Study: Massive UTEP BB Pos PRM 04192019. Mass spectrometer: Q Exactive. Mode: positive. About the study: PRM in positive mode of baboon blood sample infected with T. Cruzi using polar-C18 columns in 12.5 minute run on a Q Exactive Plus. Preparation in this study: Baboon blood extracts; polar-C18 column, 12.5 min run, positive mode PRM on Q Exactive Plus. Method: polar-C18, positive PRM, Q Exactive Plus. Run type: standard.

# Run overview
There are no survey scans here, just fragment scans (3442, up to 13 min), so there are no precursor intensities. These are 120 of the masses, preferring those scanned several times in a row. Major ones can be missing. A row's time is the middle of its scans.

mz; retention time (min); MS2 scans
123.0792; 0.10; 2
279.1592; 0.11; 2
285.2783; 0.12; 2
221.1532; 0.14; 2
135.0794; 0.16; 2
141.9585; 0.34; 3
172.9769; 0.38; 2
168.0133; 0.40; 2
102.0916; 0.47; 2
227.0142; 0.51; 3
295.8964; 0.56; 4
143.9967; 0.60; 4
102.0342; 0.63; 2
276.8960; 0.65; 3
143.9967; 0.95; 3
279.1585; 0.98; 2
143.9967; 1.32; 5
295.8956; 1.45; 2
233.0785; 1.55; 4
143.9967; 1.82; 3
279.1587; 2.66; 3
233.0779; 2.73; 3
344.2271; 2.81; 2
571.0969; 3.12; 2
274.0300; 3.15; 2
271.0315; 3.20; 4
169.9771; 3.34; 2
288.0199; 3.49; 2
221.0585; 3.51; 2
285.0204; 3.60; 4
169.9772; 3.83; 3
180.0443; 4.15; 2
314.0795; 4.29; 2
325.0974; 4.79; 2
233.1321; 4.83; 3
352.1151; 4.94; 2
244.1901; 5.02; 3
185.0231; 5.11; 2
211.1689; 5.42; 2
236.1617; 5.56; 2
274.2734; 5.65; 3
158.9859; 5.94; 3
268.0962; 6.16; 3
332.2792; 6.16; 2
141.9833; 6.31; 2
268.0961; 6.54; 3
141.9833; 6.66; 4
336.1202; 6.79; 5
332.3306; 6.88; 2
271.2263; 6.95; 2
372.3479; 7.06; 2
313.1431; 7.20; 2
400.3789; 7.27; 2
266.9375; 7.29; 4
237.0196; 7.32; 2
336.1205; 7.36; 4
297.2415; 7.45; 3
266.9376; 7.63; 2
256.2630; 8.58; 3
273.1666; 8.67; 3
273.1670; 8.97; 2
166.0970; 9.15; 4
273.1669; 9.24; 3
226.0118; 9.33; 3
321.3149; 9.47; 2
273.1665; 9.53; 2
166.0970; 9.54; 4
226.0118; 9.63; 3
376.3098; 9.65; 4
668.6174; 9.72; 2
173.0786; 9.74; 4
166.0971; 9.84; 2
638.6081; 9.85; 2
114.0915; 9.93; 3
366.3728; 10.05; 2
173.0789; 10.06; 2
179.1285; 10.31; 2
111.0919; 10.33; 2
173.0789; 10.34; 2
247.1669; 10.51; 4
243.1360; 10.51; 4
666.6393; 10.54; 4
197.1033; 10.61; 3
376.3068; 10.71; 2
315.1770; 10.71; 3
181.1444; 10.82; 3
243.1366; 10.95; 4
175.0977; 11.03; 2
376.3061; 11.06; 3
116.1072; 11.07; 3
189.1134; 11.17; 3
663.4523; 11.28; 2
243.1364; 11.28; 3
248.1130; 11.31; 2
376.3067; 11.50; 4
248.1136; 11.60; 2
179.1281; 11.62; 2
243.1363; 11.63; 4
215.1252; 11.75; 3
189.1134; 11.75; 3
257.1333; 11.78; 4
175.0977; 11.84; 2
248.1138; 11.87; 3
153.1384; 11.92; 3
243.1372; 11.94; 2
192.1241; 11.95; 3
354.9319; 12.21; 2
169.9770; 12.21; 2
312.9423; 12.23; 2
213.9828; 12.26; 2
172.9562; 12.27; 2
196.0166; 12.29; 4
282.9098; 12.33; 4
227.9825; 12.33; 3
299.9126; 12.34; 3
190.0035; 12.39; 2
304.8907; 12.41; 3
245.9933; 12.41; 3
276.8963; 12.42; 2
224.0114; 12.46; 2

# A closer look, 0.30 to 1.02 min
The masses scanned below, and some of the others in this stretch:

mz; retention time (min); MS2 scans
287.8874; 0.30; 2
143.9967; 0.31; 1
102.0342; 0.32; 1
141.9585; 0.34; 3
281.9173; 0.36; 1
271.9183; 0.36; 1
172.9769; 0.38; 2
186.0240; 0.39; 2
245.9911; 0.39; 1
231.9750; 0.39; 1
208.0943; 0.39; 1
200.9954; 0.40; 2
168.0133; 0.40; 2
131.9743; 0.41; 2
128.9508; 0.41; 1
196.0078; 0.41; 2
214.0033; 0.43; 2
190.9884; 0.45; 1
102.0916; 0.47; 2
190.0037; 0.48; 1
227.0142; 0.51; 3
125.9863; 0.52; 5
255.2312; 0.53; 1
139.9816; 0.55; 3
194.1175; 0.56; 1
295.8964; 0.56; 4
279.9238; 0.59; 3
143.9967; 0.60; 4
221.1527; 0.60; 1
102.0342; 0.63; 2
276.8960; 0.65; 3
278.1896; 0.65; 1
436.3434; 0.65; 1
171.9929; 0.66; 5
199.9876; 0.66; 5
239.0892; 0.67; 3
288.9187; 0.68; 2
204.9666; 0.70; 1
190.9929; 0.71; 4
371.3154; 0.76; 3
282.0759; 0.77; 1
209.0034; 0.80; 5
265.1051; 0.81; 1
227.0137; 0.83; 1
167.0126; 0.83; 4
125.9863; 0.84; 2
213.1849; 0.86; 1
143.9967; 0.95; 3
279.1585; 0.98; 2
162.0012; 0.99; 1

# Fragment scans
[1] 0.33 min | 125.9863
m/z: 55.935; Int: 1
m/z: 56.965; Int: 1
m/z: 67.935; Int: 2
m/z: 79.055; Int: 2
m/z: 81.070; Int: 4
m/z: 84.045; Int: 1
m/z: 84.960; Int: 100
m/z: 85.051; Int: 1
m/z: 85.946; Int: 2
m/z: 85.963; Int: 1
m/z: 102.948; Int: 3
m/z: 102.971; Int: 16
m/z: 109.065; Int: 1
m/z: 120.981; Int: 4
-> Likely calcium adduct ion: CaC3H4NO2+. Confidence 0.65.

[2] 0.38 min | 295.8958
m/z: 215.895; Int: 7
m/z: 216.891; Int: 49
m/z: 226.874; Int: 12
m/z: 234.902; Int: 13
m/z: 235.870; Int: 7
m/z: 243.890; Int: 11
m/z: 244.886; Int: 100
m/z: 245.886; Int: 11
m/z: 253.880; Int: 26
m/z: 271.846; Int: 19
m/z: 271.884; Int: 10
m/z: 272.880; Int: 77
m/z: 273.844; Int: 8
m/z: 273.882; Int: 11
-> Likely inorganic or metal-containing ion. Confidence 0.80.

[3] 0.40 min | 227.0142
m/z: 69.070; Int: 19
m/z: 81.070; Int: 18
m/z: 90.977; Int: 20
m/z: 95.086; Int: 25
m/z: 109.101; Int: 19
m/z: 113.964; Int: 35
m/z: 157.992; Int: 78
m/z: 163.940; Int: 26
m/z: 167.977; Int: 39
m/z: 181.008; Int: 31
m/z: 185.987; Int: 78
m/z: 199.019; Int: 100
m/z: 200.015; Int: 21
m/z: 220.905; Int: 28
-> Losses from the precursor: CO to 199.019, CH2O2 to 181.008.

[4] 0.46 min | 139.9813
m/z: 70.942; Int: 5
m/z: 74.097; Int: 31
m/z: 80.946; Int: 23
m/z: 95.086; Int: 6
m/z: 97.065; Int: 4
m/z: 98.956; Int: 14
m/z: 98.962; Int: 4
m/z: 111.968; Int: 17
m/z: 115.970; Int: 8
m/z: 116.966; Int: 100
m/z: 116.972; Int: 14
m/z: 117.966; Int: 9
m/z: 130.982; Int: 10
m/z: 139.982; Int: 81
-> No confident match or formula.

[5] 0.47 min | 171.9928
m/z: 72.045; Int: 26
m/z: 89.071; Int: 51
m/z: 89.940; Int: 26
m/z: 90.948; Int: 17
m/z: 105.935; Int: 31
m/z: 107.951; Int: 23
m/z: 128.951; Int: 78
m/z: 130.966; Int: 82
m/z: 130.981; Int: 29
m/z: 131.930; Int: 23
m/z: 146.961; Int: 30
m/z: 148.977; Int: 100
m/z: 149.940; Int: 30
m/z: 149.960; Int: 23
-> Likely iron adduct ion: FeC4H8N2O2+. Confidence 0.95.

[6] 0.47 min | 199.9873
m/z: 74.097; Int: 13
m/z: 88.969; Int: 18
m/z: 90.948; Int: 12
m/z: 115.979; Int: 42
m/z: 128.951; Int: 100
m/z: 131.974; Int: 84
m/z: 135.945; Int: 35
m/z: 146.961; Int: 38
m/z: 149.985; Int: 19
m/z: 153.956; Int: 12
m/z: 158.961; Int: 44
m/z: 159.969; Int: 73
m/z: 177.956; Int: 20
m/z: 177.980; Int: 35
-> Likely inorganic or metal-containing ion. Confidence 0.80.

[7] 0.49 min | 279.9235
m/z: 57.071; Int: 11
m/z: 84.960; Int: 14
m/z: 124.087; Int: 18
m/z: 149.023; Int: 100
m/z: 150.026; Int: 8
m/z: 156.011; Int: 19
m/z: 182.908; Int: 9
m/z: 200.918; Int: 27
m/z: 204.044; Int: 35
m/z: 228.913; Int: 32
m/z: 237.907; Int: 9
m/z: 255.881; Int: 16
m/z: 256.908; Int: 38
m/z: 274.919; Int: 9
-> Small ions: 57.071 C4H9+.

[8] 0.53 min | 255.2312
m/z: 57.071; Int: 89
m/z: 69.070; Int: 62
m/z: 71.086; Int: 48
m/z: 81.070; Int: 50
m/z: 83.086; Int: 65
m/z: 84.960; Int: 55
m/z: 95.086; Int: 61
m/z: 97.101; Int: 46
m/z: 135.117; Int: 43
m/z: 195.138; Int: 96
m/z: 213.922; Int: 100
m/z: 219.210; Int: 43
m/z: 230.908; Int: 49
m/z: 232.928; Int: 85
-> The ion is C16H31O2+. Confidence 1.00. Likely class: Fatty Acyls.
Assigned peaks: 57.071 = C4H9+ | 69.070 = C5H9+ | 71.086 = C5H11+ | 81.070 = C6H9+ | 83.086 = C6H11+ | 95.086 = C7H11+ | 97.101 = C7H13+ | 135.117 = C10H15+ | 219.210 = C16H27+

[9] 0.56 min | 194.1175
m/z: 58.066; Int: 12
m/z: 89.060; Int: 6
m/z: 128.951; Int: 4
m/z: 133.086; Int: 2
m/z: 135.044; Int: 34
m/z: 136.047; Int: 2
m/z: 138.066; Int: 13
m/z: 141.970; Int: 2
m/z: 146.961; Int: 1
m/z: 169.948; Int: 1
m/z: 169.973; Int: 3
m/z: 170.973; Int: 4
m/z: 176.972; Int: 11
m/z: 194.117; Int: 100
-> Likely formula C11H15NO2 ([M+H]+, ion C11H16NO2+). Confidence 0.82.
Assigned peaks: 58.066 = C3H8N+ | 135.044 = C8H7O2+ | 194.117 = C11H16NO2+ precursor

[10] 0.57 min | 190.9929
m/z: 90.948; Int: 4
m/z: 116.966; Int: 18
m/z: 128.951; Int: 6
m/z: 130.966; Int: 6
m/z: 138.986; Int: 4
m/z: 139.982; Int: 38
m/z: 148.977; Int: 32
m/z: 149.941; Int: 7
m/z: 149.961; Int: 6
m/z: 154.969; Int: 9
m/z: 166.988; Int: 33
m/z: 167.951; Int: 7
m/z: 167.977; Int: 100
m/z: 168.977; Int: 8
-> Likely inorganic or metal-containing ion. Confidence 0.80.

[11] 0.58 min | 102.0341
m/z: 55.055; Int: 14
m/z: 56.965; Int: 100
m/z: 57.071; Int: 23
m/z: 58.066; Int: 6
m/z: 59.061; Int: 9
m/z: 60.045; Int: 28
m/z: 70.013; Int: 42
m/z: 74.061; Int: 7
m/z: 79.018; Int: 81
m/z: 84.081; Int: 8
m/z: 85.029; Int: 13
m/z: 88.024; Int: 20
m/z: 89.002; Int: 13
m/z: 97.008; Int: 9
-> No annotation.

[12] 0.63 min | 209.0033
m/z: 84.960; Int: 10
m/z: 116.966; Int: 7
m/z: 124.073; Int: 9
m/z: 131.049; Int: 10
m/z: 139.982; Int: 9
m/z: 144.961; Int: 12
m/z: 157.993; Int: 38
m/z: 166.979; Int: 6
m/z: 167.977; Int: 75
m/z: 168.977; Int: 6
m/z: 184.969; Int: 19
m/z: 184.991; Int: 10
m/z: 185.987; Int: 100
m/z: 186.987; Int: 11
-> Likely inorganic or metal-containing ion. Confidence 0.80.

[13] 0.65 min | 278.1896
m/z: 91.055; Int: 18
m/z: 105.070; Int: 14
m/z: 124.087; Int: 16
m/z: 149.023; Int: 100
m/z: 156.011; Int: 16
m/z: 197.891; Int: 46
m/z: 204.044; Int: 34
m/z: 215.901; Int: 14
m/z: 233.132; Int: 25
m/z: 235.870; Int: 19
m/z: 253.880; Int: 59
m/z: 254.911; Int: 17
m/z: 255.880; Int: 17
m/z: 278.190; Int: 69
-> The ion is C20H24N+. Much of the strong signal is not assigned to this ion.

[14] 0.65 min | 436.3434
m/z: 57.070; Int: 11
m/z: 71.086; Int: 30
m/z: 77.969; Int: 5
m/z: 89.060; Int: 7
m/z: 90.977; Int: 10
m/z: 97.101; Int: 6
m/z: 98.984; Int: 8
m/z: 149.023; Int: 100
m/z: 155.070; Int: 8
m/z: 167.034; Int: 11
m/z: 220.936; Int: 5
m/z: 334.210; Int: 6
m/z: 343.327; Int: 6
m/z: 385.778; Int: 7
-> Likely formula C26H42O4 ([M+NH4]+, ion C26H46NO4+). Confidence 0.88.
Assigned peaks: 57.070 = C4H9+ | 71.086 = C5H11+ | 97.101 = C7H13+ | 149.023 = C8H5O3+ | 167.034 = C8H7O4+
Structure candidates for C26H42O4 [M+NH4]+, most likely first: 11% Dinonyl phthalate, CCCCCCCCCOC(=O)c1ccccc1C(=O)OCCCCCCCCC | 5% Octyl decyl phthalate, CCCCCCCCCCOC(=O)c1ccccc1C(=O)OCCCCCCCC | 4% 1-O-heptyl 2-O-undecyl benzene-1,2-dicarboxylate, CCCCCCCCCCCOC(=O)c1ccccc1C(=O)OCCCCCCC | 3% bis(2-ethylheptyl) benzene-1,2-dicarboxylate, CCCCCC(CC)COC(=O)c1ccccc1C(=O)OCC(CC)CCCCC | 77% other

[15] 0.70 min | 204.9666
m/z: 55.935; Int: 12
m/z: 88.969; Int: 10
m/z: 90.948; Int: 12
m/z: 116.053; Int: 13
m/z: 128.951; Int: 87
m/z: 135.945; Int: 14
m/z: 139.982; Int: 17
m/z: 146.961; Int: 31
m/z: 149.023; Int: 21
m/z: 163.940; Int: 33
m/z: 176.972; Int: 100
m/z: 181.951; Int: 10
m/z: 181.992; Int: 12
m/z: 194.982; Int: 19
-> Likely inorganic or metal-containing ion. Confidence 0.80.

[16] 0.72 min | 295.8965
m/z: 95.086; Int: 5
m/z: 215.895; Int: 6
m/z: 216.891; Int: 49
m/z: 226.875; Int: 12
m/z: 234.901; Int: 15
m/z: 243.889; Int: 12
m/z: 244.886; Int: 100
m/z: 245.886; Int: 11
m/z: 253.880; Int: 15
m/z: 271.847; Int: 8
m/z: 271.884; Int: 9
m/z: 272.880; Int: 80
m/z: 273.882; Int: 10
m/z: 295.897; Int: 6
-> Likely inorganic or metal-containing ion. Confidence 0.80.

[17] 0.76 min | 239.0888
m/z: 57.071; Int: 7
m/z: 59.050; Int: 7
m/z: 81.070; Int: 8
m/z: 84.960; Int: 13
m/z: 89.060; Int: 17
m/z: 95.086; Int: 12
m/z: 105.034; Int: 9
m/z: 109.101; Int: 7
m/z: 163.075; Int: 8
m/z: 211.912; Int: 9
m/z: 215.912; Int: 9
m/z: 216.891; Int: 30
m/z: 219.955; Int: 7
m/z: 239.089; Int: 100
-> Tentative composition C10H16NaO5+. The call may need more than this one scan.

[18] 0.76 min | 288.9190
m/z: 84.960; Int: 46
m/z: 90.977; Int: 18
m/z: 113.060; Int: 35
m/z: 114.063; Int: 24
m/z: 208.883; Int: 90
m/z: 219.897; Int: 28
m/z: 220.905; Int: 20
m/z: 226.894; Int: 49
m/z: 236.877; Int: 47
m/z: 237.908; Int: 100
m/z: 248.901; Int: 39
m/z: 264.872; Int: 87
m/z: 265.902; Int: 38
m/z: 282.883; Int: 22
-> Likely inorganic or metal-containing ion. Confidence 0.80.

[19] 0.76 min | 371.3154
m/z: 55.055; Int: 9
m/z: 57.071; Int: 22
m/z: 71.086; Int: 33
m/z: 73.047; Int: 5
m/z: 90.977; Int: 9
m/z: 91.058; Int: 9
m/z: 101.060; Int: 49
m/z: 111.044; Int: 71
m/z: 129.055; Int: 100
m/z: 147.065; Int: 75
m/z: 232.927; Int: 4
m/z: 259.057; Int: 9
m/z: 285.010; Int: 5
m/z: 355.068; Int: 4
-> [M+H]+, C22H42O4, C(CCC(=O)OCC(CC)CCCC)CC(=O)OCC(CC)CCCC, Di(2-ethylhexyl) adipate [level 2].
Assigned peaks: 55.055 = C4H7+ | 57.071 = C4H9+ | 71.086 = C5H11+ | 101.060 = C5H9O2+ | 111.044 = C6H7O2+ | 129.055 = C6H9O3+ | 147.065 = C6H11O4+

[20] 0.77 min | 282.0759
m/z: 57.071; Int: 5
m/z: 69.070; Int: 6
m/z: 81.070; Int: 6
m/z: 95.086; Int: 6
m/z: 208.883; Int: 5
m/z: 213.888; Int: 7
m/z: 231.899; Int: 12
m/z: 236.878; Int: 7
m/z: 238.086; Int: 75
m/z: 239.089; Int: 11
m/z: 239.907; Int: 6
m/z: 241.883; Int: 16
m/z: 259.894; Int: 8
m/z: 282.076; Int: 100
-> Tentative formulas, best first: C16H12NO4+, score 0.35. Losses from the precursor: CO2 to 238.086. Small ions: 95.086 C7H11+, 81.070 C6H9+, 69.070 C5H9+, 57.071 C4H9+.

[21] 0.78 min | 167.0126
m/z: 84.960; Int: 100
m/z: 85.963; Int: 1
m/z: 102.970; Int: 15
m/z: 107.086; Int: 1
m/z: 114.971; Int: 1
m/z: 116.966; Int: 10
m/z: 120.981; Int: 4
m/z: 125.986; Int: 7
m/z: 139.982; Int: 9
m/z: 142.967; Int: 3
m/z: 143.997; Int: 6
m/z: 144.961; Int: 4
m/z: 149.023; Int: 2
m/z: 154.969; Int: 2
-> Likely inorganic or metal-containing ion. Confidence 0.80.

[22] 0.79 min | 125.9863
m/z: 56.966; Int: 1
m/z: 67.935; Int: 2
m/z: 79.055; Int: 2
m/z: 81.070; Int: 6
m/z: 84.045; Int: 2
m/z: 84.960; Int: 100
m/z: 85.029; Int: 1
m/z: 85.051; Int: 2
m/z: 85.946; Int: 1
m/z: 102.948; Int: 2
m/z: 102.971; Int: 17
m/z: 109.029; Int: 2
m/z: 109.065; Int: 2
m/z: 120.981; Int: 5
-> Likely calcium adduct ion: CaC3H4NO2+. Confidence 0.65.

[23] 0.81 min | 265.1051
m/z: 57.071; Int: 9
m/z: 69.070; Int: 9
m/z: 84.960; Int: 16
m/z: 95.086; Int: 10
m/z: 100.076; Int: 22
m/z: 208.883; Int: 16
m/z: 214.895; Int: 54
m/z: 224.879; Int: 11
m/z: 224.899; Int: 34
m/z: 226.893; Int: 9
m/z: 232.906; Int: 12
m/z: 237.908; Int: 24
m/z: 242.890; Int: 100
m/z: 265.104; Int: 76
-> Likely formula C12H18O5 ([M+Na]+, ion C12H18NaO5+). Much of the strong signal is not assigned to this ion.

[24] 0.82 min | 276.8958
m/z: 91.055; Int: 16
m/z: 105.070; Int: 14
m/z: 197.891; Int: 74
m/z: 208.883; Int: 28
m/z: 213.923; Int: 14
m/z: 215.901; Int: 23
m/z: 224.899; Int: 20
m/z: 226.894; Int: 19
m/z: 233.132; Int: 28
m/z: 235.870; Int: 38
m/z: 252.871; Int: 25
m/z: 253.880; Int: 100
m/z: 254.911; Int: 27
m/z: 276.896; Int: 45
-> Likely inorganic or metal-containing ion. Confidence 0.80.

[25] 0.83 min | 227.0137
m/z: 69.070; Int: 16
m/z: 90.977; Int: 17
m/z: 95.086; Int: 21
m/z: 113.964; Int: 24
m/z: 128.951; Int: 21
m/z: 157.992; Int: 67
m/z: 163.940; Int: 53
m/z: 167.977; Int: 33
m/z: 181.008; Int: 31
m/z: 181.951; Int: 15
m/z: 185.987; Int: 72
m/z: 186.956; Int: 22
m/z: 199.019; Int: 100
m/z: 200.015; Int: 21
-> Losses from the precursor: CO to 199.019, CH2O2 to 181.008.

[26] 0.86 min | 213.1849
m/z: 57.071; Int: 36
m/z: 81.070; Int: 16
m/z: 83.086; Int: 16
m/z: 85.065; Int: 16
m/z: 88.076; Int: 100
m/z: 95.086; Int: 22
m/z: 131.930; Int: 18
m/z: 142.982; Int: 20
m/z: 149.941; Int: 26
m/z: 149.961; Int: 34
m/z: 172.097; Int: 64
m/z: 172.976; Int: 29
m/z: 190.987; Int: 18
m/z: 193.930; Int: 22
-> Tentative composition C13H25O2+. The call may need more than this one scan. Much of the strong signal is not assigned to this ion.

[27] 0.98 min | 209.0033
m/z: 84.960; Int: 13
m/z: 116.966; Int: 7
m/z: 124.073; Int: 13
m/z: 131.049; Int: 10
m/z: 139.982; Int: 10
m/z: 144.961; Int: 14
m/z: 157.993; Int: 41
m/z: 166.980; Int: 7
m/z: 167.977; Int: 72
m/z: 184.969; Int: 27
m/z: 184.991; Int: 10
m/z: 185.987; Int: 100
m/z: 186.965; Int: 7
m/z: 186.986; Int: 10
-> Likely inorganic or metal-containing ion. Confidence 0.80.

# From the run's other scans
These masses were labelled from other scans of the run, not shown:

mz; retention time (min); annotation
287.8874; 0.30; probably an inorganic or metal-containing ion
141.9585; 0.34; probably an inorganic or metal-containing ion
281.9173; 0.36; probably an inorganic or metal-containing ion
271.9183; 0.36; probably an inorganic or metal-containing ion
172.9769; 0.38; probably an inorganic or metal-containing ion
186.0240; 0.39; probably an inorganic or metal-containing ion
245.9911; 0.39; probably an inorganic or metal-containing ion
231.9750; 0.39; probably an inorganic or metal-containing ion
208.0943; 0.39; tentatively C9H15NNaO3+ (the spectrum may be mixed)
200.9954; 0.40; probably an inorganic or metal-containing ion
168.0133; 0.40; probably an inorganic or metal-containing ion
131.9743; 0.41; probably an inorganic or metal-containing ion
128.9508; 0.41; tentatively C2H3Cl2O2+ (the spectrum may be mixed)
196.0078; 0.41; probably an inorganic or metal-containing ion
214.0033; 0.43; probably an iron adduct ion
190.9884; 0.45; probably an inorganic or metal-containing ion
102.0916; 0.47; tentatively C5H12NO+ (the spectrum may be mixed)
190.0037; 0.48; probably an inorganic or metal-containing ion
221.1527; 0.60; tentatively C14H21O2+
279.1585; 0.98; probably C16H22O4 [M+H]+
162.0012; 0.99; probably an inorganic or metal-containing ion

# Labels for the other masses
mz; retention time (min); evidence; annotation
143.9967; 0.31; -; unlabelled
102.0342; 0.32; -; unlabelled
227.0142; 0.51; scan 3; unlabelled
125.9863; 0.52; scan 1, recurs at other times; probably a calcium adduct ion (perhaps background, or a peak's tail)
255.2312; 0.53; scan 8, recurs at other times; C16H31O2+ (perhaps background, or a peak's tail)
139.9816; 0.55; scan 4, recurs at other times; unlabelled (perhaps background, or a peak's tail)
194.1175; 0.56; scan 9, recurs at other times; probably C11H15NO2 [M+H]+ (perhaps background, or a peak's tail)
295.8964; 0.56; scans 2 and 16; probably an inorganic or metal-containing ion
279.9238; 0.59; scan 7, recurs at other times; unlabelled (perhaps background, or a peak's tail)
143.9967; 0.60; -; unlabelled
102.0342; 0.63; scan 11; unlabelled
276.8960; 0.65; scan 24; probably an inorganic or metal-containing ion
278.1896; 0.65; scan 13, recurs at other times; probably C20H24N+ (the spectrum may be mixed) (perhaps background, or a peak's tail)
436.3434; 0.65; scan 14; probably C26H42O4 [M+NH4]+
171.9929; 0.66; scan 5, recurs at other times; probably an iron adduct ion (perhaps background, or a peak's tail)
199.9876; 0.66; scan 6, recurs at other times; probably an inorganic or metal-containing ion (perhaps background, or a peak's tail)
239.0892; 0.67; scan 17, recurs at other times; tentatively C10H16NaO5+ (perhaps background, or a peak's tail)
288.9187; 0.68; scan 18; probably an inorganic or metal-containing ion
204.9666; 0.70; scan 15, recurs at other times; probably an inorganic or metal-containing ion (perhaps background, or a peak's tail)
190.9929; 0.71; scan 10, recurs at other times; probably an inorganic or metal-containing ion (perhaps background, or a peak's tail)
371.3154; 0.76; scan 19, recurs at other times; putatively Di(2-ethylhexyl) adipate, C22H42O4 [M+H]+, usually a lab contaminant (perhaps background, or a peak's tail)
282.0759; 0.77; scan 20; unlabelled
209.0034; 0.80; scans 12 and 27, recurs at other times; probably an inorganic or metal-containing ion (perhaps background, or a peak's tail)
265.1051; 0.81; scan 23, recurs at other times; probably C12H18O5 [M+Na]+ (the spectrum may be mixed) (perhaps background, or a peak's tail)
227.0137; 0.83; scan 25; unlabelled
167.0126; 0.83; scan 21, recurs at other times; probably an inorganic or metal-containing ion (perhaps background, or a peak's tail)
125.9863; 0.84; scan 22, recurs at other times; probably a calcium adduct ion (perhaps background, or a peak's tail)
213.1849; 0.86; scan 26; tentatively C13H25O2+ (the spectrum may be mixed)
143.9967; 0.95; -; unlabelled